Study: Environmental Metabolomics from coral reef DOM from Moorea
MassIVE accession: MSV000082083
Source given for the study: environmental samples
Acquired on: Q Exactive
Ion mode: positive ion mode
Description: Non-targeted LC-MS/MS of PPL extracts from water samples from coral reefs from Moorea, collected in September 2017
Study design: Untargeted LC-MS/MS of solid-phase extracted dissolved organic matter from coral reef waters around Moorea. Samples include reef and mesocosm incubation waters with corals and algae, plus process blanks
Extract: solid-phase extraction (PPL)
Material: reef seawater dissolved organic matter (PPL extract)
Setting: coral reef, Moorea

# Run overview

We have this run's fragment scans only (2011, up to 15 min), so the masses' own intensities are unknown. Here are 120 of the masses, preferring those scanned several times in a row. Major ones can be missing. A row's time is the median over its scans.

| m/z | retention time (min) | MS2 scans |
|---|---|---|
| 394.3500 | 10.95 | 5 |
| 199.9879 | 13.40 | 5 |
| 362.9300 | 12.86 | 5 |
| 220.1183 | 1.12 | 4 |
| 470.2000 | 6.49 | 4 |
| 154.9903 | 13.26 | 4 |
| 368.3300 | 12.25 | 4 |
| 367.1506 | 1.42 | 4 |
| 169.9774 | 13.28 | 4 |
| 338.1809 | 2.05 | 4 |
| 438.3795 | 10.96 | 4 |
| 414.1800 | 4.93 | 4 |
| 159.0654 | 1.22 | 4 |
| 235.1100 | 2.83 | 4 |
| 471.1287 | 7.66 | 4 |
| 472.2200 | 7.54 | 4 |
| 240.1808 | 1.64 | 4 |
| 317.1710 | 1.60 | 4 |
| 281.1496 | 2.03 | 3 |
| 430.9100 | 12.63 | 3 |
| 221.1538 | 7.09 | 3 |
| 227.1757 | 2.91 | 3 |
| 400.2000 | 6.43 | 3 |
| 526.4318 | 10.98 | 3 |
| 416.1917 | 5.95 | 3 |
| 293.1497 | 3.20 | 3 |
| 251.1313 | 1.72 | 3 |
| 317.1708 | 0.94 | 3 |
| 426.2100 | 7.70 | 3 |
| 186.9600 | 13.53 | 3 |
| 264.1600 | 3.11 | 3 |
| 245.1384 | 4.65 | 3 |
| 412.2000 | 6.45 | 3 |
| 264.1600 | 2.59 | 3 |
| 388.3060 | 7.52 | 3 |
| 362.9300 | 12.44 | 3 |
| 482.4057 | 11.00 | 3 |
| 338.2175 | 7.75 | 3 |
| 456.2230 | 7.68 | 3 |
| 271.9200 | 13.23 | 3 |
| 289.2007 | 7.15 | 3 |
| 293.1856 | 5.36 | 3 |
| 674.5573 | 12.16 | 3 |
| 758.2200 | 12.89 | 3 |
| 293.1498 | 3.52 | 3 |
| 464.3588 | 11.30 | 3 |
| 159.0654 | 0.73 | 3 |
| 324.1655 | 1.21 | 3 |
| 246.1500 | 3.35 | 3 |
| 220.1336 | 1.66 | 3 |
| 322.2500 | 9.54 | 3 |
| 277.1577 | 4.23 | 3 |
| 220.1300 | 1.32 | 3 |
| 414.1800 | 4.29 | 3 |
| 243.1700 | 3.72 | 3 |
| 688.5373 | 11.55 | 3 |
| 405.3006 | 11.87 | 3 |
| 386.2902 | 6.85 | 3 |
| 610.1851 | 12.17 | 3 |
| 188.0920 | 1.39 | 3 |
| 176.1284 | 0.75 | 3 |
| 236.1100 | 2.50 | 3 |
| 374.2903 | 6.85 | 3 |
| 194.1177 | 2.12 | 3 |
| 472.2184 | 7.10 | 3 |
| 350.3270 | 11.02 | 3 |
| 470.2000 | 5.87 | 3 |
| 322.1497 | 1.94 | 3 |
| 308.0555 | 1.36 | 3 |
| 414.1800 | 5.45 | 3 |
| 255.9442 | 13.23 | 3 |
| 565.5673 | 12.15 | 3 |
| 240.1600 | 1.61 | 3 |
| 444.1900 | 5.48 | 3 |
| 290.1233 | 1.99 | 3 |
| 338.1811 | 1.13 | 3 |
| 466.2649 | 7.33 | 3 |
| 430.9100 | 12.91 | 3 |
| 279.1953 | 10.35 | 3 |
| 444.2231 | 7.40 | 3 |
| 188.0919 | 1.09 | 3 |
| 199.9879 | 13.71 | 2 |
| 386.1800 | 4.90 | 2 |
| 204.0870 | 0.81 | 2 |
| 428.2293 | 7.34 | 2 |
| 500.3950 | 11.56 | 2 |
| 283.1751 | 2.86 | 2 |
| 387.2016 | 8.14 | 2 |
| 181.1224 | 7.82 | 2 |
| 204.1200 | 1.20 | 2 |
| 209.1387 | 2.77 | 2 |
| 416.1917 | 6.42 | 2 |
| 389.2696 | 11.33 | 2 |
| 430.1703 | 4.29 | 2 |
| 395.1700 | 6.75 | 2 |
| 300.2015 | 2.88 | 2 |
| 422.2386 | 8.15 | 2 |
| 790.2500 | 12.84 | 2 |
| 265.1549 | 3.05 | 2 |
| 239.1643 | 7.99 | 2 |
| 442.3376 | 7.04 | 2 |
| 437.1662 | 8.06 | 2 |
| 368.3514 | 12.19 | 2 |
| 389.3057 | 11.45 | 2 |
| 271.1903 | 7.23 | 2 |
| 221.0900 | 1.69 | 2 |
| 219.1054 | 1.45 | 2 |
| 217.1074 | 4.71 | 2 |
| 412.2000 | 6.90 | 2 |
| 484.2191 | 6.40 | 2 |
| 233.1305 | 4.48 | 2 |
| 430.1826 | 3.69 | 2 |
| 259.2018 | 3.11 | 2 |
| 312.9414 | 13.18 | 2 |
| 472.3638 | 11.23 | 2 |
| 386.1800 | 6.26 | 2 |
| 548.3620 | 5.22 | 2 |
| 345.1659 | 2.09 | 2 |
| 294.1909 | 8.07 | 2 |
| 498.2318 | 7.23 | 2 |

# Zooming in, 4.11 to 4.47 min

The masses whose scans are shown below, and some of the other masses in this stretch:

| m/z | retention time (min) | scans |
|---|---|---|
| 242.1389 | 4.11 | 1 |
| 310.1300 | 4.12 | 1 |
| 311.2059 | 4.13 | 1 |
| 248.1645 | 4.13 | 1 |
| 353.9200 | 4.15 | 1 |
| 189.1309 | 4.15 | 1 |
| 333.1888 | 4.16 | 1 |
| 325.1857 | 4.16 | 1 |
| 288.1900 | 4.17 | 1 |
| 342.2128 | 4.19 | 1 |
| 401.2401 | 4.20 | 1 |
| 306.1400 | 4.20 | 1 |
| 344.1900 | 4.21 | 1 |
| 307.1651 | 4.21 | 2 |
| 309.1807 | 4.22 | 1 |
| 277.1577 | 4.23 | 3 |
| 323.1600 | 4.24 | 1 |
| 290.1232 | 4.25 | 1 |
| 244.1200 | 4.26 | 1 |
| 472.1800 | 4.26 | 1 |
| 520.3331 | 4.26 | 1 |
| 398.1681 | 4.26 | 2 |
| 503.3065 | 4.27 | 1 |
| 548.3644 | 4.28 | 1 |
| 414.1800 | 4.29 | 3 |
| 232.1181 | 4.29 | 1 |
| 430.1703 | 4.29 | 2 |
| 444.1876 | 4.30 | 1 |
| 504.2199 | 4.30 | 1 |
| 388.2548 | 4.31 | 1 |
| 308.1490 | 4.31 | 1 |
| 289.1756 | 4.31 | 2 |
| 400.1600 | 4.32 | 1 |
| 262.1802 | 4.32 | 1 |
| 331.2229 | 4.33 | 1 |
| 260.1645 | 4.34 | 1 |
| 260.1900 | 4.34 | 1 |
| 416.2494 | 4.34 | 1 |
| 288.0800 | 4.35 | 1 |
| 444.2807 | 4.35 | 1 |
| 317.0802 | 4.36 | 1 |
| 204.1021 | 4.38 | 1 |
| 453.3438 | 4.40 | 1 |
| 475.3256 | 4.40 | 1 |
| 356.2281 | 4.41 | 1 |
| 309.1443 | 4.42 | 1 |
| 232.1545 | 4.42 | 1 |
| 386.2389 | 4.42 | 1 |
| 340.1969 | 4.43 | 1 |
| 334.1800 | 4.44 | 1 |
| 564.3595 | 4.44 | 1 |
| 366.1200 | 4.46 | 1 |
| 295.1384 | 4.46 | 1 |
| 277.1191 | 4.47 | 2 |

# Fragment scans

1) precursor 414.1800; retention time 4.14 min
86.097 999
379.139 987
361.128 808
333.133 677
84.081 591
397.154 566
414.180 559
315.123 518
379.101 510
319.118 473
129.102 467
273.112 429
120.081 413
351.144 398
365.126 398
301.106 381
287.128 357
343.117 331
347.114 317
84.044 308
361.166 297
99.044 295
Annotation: Likely metal adduct ion.

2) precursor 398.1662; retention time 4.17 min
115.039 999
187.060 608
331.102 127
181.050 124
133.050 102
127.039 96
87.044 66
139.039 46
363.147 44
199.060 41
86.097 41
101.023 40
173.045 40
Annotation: Ion C15H28NO11+, likely [M+NH4]+ of C15H24O11; structure open. A better scan would help confirm this.
Peaks:
- m/z 331.102 C14H19O9+
- m/z 199.060 C9H11O5+
- m/z 187.060 C8H11O5+
- m/z 181.050 C9H9O4+
- m/z 173.045 C7H9O5+
- m/z 139.039 C7H7O3+
- m/z 133.050 C5H9O4+
- m/z 127.039 C6H7O3+
- m/z 115.039 C5H7O3+
- m/z 101.023 C4H5O3+
- m/z 87.044 C4H7O2+

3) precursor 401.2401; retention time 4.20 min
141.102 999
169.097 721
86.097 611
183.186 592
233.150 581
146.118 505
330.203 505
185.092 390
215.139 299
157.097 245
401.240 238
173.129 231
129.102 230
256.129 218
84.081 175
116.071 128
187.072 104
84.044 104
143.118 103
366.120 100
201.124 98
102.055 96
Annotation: Ion C18H33N4O6+, likely [M+H]+ of C18H32N4O6; structure open.
Peaks:
- m/z 401.240 C18H33N4O6+ precursor
- m/z 330.203 C15H28N3O5+ loss of C3H5NO
- m/z 256.129 C11H18N3O4+
- m/z 233.150 C10H21N2O4+
- m/z 215.139 C10H19N2O3+
- m/z 201.124 C9H17N2O3+
- m/z 187.072 C7H11N2O4+
- m/z 185.092 C8H13N2O3+
- m/z 183.186 C11H23N2+
- m/z 173.129 C8H17N2O2+
- m/z 169.097 C8H13N2O2+
- m/z 157.097 C7H13N2O2+
- m/z 146.118 C7H16NO2+
- m/z 143.118 C7H15N2O+
- m/z 141.102 C7H13N2O+
- m/z 129.102 C6H13N2O+
- m/z 116.071 C5H10NO2+
- m/z 102.055 C4H8NO2+
- m/z 86.097 C5H12N+
- m/z 84.081 C5H10N+
- m/z 84.044 C4H6NO+

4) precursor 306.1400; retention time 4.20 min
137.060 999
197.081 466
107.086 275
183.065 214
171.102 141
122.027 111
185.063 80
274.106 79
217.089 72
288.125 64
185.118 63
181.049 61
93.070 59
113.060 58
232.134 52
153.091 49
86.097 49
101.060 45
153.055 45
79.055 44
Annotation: Small ions: 93.070 C7H9+. No formula scored well. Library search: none.

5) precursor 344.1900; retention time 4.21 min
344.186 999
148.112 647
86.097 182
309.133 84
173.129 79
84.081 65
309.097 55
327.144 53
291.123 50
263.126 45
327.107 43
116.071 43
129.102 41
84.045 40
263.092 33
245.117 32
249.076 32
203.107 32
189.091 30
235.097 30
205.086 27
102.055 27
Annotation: Small ions: 173.129 C8H17N2O2+, 148.112 C10H14N+, 129.102 C6H13N2O+, 116.071 C5H10NO2+, 86.097 C5H12N+, 84.081 C5H10N+, 84.045 C4H6NO+. Possible markers: 86.097 (leucine or isoleucine immonium). No formula scored well. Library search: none.

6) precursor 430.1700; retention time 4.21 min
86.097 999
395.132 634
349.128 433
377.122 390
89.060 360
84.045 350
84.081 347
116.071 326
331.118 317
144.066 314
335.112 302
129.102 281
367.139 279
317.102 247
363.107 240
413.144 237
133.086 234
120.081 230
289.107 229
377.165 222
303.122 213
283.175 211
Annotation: Ion formula probably C19H28NO10+. A better scan would help confirm this.
Peaks:
- m/z 413.144 C19H25O10+ loss of NH3
- m/z 367.139 C18H23O8+ loss of CH5NO2
- m/z 363.107 C18H19O8+
- m/z 349.128 C18H21O7+
- m/z 335.112 C17H19O7+
- m/z 331.118 C18H19O6+
- m/z 317.102 C17H17O6+
- m/z 303.122 C17H19O5+
- m/z 289.107 C16H17O5+
- m/z 133.086 C6H13O3+
- m/z 89.060 C4H9O2+

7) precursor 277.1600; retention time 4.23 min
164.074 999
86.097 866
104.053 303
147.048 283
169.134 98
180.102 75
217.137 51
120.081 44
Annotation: Small ions: 169.134 C9H17N2O+, 86.097 C5H12N+. Possible markers: 86.097 (leucine or isoleucine immonium). No formula scored well. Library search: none.

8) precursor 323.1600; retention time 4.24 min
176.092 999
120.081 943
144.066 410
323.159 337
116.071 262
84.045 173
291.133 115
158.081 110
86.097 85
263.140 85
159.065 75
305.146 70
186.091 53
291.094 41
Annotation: [M+H]+ of C16H22N2O5; probably COC(=O)CCC(NC(=O)C(N)Cc1ccccc1)C(=O)OC or a near isomer. Likely class: Carboxylic acids and derivatives.
Peaks:
- m/z 323.159 C16H23N2O5+ precursor
- m/z 291.133 C15H19N2O4+ loss of CH4O
- m/z 263.140 C14H19N2O3+ loss of C2H4O2
- m/z 186.091 C12H12NO+
- m/z 176.092 C7H14NO4+
- m/z 159.065 C7H11O4+
- m/z 158.081 C7H12NO3+
- m/z 144.066 C6H10NO3+
- m/z 120.081 C8H10N+
- m/z 116.071 C5H10NO2+
- m/z 86.097 C5H12N+
- m/z 84.045 C4H6NO+

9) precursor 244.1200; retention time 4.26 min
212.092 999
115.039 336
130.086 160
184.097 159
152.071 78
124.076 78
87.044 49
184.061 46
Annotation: Ion C11H18NO5+, likely [M+H]+ of C11H17NO5; structure open.
Peaks:
- m/z 212.092 C10H14NO4+ loss of CH4O
- m/z 184.097 C9H14NO3+ loss of C2H4O2
- m/z 184.061 C8H10NO4+ loss of C3H8O
- m/z 152.071 C8H10NO2+ loss of C3H8O3
- m/z 130.086 C6H12NO2+
- m/z 124.076 C7H10NO+
- m/z 115.039 C5H7O3+
- m/z 87.044 C4H7O2+

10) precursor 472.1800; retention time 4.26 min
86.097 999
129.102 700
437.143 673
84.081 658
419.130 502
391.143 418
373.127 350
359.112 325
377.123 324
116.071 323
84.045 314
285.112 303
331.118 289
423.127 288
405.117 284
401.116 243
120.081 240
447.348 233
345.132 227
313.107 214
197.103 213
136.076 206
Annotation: Ion formula probably C21H30NO11+. A better scan would help confirm this.
Peaks:
- m/z 437.143 C21H25O10+ loss of H2O + NH3
- m/z 405.117 C20H21O9+
- m/z 377.123 C19H21O8+
- m/z 359.112 C19H19O7+
- m/z 331.118 C18H19O6+
- m/z 313.107 C18H17O5+
- m/z 197.103 C7H17O6+

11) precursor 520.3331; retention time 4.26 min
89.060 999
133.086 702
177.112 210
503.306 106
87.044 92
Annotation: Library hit: undecaethylene glycol; C22H46O12; [M+NH4]+; OCCOCCOCCOCCOCCOCCOCCOCCOCCOCCOCCO.
Peaks:
- m/z 503.306 C22H47O12+ loss of NH3
- m/z 177.112 C8H17O4+ (piece *CCOCCOCCOCCO)
- m/z 133.086 C6H13O3+ (piece *CCOCCOCCO)
- m/z 89.060 C4H9O2+ (piece *CCOCCO)
- m/z 87.044 C4H7O2+

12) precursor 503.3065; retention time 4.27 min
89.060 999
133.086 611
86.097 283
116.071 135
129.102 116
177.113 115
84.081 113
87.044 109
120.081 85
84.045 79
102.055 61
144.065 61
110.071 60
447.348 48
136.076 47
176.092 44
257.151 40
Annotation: Comes out with scan 11, and the two masses fit one molecule, C22H46O12, as [M+NH4]+ there and [M+H]+ here. From this scan alone: Small ions: 144.065 C6H10NO3+, 133.086 C6H13O3+, 129.102 C6H13N2O+, 120.081 C8H10N+, 116.071 C5H10NO2+, 110.071 C5H8N3+, 102.055 C4H8NO2+, 89.060 C4H9O2+, 87.044 C4H7O2+, 86.097 C5H12N+, 84.081 C5H10N+, 84.045 C4H6NO+. Possible markers: 133.086 (polyethylene glycol unit), 89.060 (polyethylene glycol unit), 86.097 (leucine or isoleucine immonium). No formula scored well. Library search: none.

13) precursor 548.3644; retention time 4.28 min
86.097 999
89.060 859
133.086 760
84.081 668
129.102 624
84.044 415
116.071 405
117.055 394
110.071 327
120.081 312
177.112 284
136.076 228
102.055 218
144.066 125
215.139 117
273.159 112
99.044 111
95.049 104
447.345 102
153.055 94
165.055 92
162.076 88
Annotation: The ion is C24H54NO12+. Likely class: Organooxygen compounds.
Peaks:
- m/z 177.112 C8H17O4+
- m/z 165.055 C9H9O3+
- m/z 162.076 C6H12NO4+
- m/z 153.055 C8H9O3+
- m/z 133.086 C6H13O3+
- m/z 117.055 C5H9O3+
- m/z 99.044 C5H7O2+
- m/z 95.049 C6H7O+
- m/z 89.060 C4H9O2+

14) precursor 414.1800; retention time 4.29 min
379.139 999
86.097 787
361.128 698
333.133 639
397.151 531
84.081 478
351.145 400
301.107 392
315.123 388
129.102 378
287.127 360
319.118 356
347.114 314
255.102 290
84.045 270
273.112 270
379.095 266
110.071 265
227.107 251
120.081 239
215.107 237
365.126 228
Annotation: Likely metal adduct ion.

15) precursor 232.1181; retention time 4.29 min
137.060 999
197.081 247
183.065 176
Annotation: Ion C10H18NO5+, likely [M+NH4]+ of C10H14O5; structure open.
Peaks:
- m/z 197.081 C10H13O4+ loss of H2O + NH3
- m/z 183.065 C9H11O4+
- m/z 137.060 C8H9O2+

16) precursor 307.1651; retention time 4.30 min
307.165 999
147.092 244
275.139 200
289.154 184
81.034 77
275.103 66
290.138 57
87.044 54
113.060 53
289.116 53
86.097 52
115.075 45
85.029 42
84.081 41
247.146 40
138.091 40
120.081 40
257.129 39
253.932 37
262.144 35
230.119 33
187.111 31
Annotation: The ion is C16H23N2O4+. A better scan would help confirm this.
Peaks:
- m/z 307.165 C16H23N2O4+ precursor
- m/z 290.138 C16H20NO4+ loss of NH3
- m/z 289.154 C16H21N2O3+ loss of H2O
- m/z 275.139 C15H19N2O3+ loss of CH4O
- m/z 262.144 C15H20NO3+ loss of CH3NO
- m/z 257.129 C15H17N2O2+
- m/z 230.119 C14H16NO2+ loss of C2H7NO2
- m/z 187.111 C13H15O+
- m/z 147.092 C9H11N2+
- m/z 138.091 C8H12NO+
- m/z 120.081 C8H10N+
- m/z 115.075 C6H11O2+
- m/z 113.060 C6H9O2+
- m/z 87.044 C4H7O2+
- m/z 86.097 C5H12N+
- m/z 85.029 C4H5O2+
- m/z 84.081 C5H10N+
- m/z 81.034 C5H5O+

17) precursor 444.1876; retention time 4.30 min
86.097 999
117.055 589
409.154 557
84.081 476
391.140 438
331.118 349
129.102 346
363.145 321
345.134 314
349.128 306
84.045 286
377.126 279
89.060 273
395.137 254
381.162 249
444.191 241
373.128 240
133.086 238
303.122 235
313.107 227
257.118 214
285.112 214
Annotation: The ion is C20H30NO10+. A better scan would help confirm this.
Peaks:
- m/z 444.191 C20H30NO10+ precursor
- m/z 373.128 C20H21O7+
- m/z 363.145 C19H23O7+
- m/z 349.128 C18H21O7+
- m/z 345.134 C19H21O6+
- m/z 331.118 C18H19O6+
- m/z 313.107 C18H17O5+
- m/z 303.122 C17H19O5+
- m/z 285.112 C17H17O4+
- m/z 133.086 C6H13O3+
- m/z 117.055 C5H9O3+
- m/z 89.060 C4H9O2+

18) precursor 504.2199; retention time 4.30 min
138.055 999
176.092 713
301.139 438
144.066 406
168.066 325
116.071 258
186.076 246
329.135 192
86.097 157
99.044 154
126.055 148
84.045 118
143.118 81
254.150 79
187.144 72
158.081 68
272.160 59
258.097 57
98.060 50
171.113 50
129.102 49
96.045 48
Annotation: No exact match. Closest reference: (anNAM)-Ae, CC(=O)NC1C2OCC(O2)C(O)C1OC(C)C(=O)NC(C)C(=O)NC(CCC(=O)O)C(=O)O ([M+H]+ 476.1875), shifted by +28.0313 (+C2H4). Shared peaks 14, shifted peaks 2. That gives C21H33N3O11 ([M+H]+). The scaffold is a hypothesis.
Peaks:
- m/z 329.135 C14H21N2O7+
- m/z 301.139 C13H21N2O6+
- m/z 258.097 C11H16NO6+
- m/z 186.076 C8H12NO4+
- m/z 176.092 C7H14NO4+
- m/z 168.066 C8H10NO3+
- m/z 158.081 C7H12NO3+
- m/z 144.066 C6H10NO3+
- m/z 138.055 C7H8NO2+
- m/z 129.102 C6H13N2O+
- m/z 126.055 C6H8NO2+
- m/z 116.071 C5H10NO2+
- m/z 98.060 C5H8NO+

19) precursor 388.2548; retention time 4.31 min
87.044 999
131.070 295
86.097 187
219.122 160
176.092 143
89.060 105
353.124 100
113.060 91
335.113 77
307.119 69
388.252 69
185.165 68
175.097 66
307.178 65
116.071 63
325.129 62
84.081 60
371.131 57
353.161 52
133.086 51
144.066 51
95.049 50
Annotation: [M+NH4]+ of C16H34O9; best candidate, uncertain: Octaethylene glycol, OCCOCCOCCOCCOCCOCCOCCOCCO.
Peaks:
- m/z 388.252 C16H38NO9+ precursor
- m/z 176.092 C7H14NO4+
- m/z 175.097 C8H15O4+
- m/z 133.086 C6H13O3+
- m/z 131.070 C6H11O3+
- m/z 113.060 C6H9O2+
- m/z 95.049 C6H7O+
- m/z 89.060 C4H9O2+
- m/z 87.044 C4H7O2+
Chance of each structure for C16H34O9 [M+NH4]+:
- Octaethylene glycol, OCCOCCOCCOCCOCCOCCOCCOCCO (0.55)
- something else (0.45)

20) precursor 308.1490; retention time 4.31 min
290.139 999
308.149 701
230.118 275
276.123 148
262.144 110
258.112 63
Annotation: Ion C16H22NO5+, likely [M+H]+ of C16H21NO5; structure open.
Peaks:
- m/z 308.149 C16H22NO5+ precursor
- m/z 290.139 C16H20NO4+ loss of H2O
- m/z 276.123 C15H18NO4+ loss of CH4O
- m/z 262.144 C15H20NO3+ loss of CH2O2
- m/z 258.112 C15H16NO3+
- m/z 230.118 C14H16NO2+ loss of C2H6O3

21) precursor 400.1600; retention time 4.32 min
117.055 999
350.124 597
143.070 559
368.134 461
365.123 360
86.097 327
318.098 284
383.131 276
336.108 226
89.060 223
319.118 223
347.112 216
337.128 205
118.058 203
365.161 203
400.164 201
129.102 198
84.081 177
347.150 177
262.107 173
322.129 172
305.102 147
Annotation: Ion formula probably C18H26NO9+.
Peaks:
- m/z 400.164 C18H26NO9+ precursor
- m/z 368.134 C17H22NO8+ loss of CH4O
- m/z 365.123 C18H21O8+ loss of H2O + NH3
- m/z 350.124 C17H20NO7+
- m/z 347.112 C18H19O7+ loss of 2 H2O + NH3
- m/z 337.128 C17H21O7+ loss of CH5NO2
- m/z 336.108 C16H18NO7+
- m/z 322.129 C16H20NO6+ loss of C2H6O3
- m/z 319.118 C17H19O6+
- m/z 318.098 C16H16NO6+
- m/z 305.102 C16H17O6+
- m/z 262.107 C14H16NO4+
- m/z 143.070 C7H11O3+
- m/z 117.055 C5H9O3+
- m/z 89.060 C4H9O2+

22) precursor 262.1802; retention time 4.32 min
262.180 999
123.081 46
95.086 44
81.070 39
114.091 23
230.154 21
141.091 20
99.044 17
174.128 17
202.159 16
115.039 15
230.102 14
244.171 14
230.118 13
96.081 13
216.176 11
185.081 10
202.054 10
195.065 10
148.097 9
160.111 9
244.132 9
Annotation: The ion is C16H24NO2+.
Peaks:
- m/z 262.180 C16H24NO2+ precursor
- m/z 244.171 C16H22NO+ loss of H2O
- m/z 230.154 C15H20NO+ loss of CH4O
- m/z 216.176 C15H22N+ loss of CH2O2
- m/z 202.159 C14H20N+ loss of C2H4O2
- m/z 174.128 C12H16N+ loss of C4H8O2
- m/z 160.111 C11H14N+
- m/z 141.091 C8H13O2+
- m/z 123.081 C8H11O+
- m/z 114.091 C6H12NO+
- m/z 99.044 C5H7O2+
- m/z 96.081 C6H10N+
- m/z 95.086 C7H11+
- m/z 81.070 C6H9+

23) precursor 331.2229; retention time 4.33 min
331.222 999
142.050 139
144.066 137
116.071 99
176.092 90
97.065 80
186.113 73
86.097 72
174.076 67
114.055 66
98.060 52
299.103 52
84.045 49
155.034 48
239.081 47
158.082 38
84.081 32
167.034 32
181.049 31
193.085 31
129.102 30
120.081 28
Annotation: Small ions: 174.076 C7H12NO4+, 158.082 C7H12NO3+, 144.066 C6H10NO3+, 142.050 C6H8NO3+, 129.102 C6H13N2O+, 120.081 C8H10N+, 116.071 C5H10NO2+, 114.055 C5H8NO2+, 98.060 C5H8NO+, 97.065 C6H9O+, 86.097 C5H12N+, 84.081 C5H10N+, 84.045 C4H6NO+. Possible markers: 120.081 (phenylalanine immonium), 86.097 (leucine or isoleucine immonium), 84.081 (lysine or pipecolate immonium). No formula scored well. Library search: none.

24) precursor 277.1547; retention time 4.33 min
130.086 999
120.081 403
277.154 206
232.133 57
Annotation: Ion C15H21N2O3+, likely [M+H]+ of C15H20N2O3; structure open. Likely class: Carboxylic acids and derivatives.
Peaks:
- m/z 277.154 C15H21N2O3+ precursor
- m/z 232.133 C14H18NO2+ loss of CH3NO
- m/z 130.086 C6H12NO2+
- m/z 120.081 C8H10N+

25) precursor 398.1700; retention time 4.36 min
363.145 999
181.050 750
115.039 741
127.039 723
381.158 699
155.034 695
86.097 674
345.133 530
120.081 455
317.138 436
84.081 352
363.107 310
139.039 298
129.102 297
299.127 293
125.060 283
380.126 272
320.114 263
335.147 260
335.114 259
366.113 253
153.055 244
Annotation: Small ions: 155.034 C7H7O4+, 153.055 C8H9O3+, 139.039 C7H7O3+, 129.102 C6H13N2O+, 127.039 C6H7O3+, 125.060 C7H9O2+, 120.081 C8H10N+, 115.039 C5H7O3+, 86.097 C5H12N+, 84.081 C5H10N+. Possible markers: 120.081 (phenylalanine immonium), 86.097 (leucine or isoleucine immonium), 84.081 (lysine or pipecolate immonium). No formula scored well. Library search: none.

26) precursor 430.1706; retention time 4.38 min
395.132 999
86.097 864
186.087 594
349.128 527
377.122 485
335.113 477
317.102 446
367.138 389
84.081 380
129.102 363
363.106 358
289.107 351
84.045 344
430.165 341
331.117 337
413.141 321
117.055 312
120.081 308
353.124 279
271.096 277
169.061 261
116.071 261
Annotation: The ion is C19H28NO10+. A better scan would help confirm this.
Peaks:
- m/z 377.122 C19H21O8+ loss of 2 H2O + NH3
- m/z 353.124 C17H21O8+ loss of C2H7NO2
- m/z 349.128 C18H21O7+
- m/z 335.113 C17H19O7+
- m/z 331.117 C18H19O6+
- m/z 317.102 C17H17O6+
- m/z 289.107 C16H17O5+
- m/z 271.096 C16H15O4+
- m/z 117.055 C5H9O3+

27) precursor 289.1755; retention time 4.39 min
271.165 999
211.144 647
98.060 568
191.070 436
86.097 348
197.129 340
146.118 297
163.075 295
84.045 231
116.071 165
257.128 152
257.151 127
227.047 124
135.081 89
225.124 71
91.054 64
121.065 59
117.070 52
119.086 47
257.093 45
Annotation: Ion C13H25N2O5+, likely [M+H]+ of C13H24N2O5; structure open.
Peaks:
- m/z 271.165 C13H23N2O4+ loss of H2O
- m/z 257.151 C12H21N2O4+ loss of CH4O
- m/z 225.124 C11H17N2O3+
- m/z 211.144 C11H19N2O2+ loss of C2H6O3
- m/z 197.129 C10H17N2O2+ loss of C3H8O3
- m/z 163.075 C10H11O2+
- m/z 146.118 C7H16NO2+
- m/z 135.081 C9H11O+
- m/z 121.065 C8H9O+
- m/z 119.086 C9H11+
- m/z 117.070 C9H9+
- m/z 116.071 C5H10NO2+
- m/z 98.060 C5H8NO+
- m/z 91.054 C7H7+
- m/z 86.097 C5H12N+
- m/z 84.045 C4H6NO+
Chance of each structure for C13H24N2O5 [M+H]+:
- COC(=O)CCC(N)C(=O)NC(CC(C)C)C(=O)OC (in silico) (0.13)
- something else (0.87)

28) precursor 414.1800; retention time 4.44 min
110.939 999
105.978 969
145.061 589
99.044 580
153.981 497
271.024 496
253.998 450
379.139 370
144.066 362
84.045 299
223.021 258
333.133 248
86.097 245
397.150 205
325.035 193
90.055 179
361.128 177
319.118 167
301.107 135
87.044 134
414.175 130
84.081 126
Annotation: Small ions: 145.061 C5H9N2O3+, 144.066 C6H10NO3+, 99.044 C5H7O2+, 90.055 C3H8NO2+, 87.044 C4H7O2+, 86.097 C5H12N+, 84.081 C5H10N+, 84.045 C4H6NO+. Possible markers: 86.097 (leucine or isoleucine immonium), 84.045 (glutamate or glutamine fragment). No formula scored well. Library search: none.

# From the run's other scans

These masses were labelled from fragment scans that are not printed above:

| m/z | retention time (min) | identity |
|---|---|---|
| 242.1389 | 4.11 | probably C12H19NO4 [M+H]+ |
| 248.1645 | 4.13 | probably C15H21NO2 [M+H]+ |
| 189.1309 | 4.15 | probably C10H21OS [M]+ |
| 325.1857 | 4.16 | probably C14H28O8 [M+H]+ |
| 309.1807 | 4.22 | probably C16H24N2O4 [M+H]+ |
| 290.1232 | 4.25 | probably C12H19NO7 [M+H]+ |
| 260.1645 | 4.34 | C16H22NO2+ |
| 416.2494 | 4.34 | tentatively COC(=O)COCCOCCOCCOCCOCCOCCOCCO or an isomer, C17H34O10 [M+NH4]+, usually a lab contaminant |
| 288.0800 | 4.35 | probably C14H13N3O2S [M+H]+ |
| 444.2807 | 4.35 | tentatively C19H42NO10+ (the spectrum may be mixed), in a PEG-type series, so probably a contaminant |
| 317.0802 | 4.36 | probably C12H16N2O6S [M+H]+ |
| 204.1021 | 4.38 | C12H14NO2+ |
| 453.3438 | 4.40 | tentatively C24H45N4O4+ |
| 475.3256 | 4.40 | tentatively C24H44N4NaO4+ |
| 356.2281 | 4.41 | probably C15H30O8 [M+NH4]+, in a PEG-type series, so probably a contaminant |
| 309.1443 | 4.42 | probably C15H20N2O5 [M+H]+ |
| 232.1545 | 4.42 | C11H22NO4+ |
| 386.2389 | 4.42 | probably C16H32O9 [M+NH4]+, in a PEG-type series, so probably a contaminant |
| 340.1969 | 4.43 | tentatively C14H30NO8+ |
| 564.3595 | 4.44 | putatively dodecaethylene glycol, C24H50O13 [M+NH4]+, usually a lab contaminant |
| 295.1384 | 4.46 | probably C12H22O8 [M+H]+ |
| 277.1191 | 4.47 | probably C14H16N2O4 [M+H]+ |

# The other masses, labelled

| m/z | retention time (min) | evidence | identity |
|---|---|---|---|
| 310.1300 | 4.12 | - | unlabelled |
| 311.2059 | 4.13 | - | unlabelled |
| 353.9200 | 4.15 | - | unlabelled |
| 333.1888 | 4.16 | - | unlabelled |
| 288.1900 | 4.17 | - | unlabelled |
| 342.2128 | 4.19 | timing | probably [M+NH4]+ of the molecule that gives 325.1857 (C14H28O8) |
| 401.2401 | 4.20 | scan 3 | probably C18H32N4O6 [M+H]+ |
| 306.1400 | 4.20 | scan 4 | unlabelled |
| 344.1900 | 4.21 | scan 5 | unlabelled |
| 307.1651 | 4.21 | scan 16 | probably C16H23N2O4+ |
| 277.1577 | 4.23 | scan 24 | probably C15H20N2O3 [M+H]+ |
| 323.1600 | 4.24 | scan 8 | likely COC(=O)CCC(NC(=O)C(N)Cc1ccccc1)C(=O)OC or an isomer, C16H22N2O5 [M+H]+ |
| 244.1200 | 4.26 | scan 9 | probably C11H17NO5 [M+H]+ |
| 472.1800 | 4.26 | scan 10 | tentatively C21H30NO11+ |
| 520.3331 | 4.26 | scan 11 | putatively undecaethylene glycol, C22H46O12 [M+NH4]+, usually a lab contaminant |
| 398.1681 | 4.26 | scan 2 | probably C15H24O11 [M+NH4]+ |
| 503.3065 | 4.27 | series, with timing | probably [M+H]+ of the molecule that gives 520.3331 (putatively undecaethylene glycol), usually a lab contaminant |
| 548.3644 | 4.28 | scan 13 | C24H54NO12+, in a PEG-type series, so probably a contaminant |
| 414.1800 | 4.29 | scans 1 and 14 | probably a metal adduct ion |
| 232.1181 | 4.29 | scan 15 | probably C10H14O5 [M+NH4]+ |
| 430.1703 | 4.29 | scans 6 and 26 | tentatively C19H28NO10+ |
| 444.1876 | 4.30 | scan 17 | probably C20H30NO10+ |
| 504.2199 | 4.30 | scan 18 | probably C21H33N3O11 [M+H]+ |
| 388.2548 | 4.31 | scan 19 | tentatively Octaethylene glycol, C16H34O9 [M+NH4]+, usually a lab contaminant |
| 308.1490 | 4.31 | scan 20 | probably C16H21NO5 [M+H]+ |
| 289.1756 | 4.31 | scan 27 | probably C13H24N2O5 [M+H]+ |
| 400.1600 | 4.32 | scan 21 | tentatively C18H26NO9+ |
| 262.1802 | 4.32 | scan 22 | C16H24NO2+ |
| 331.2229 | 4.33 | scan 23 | unlabelled |
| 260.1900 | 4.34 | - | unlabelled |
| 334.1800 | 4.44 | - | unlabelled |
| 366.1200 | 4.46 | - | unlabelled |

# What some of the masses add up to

- At 4.16 min, 2 masses probably come from one molecule, C14H28O8: 325.1857 [M+H]+ and 342.2128 [M+NH4]+.
- At 4.26 min, 2 masses probably come from one molecule, putatively undecaethylene glycol (C22H46O12), usually a lab contaminant: 520.3331 [M+NH4]+ and 503.3065 [M+H]+.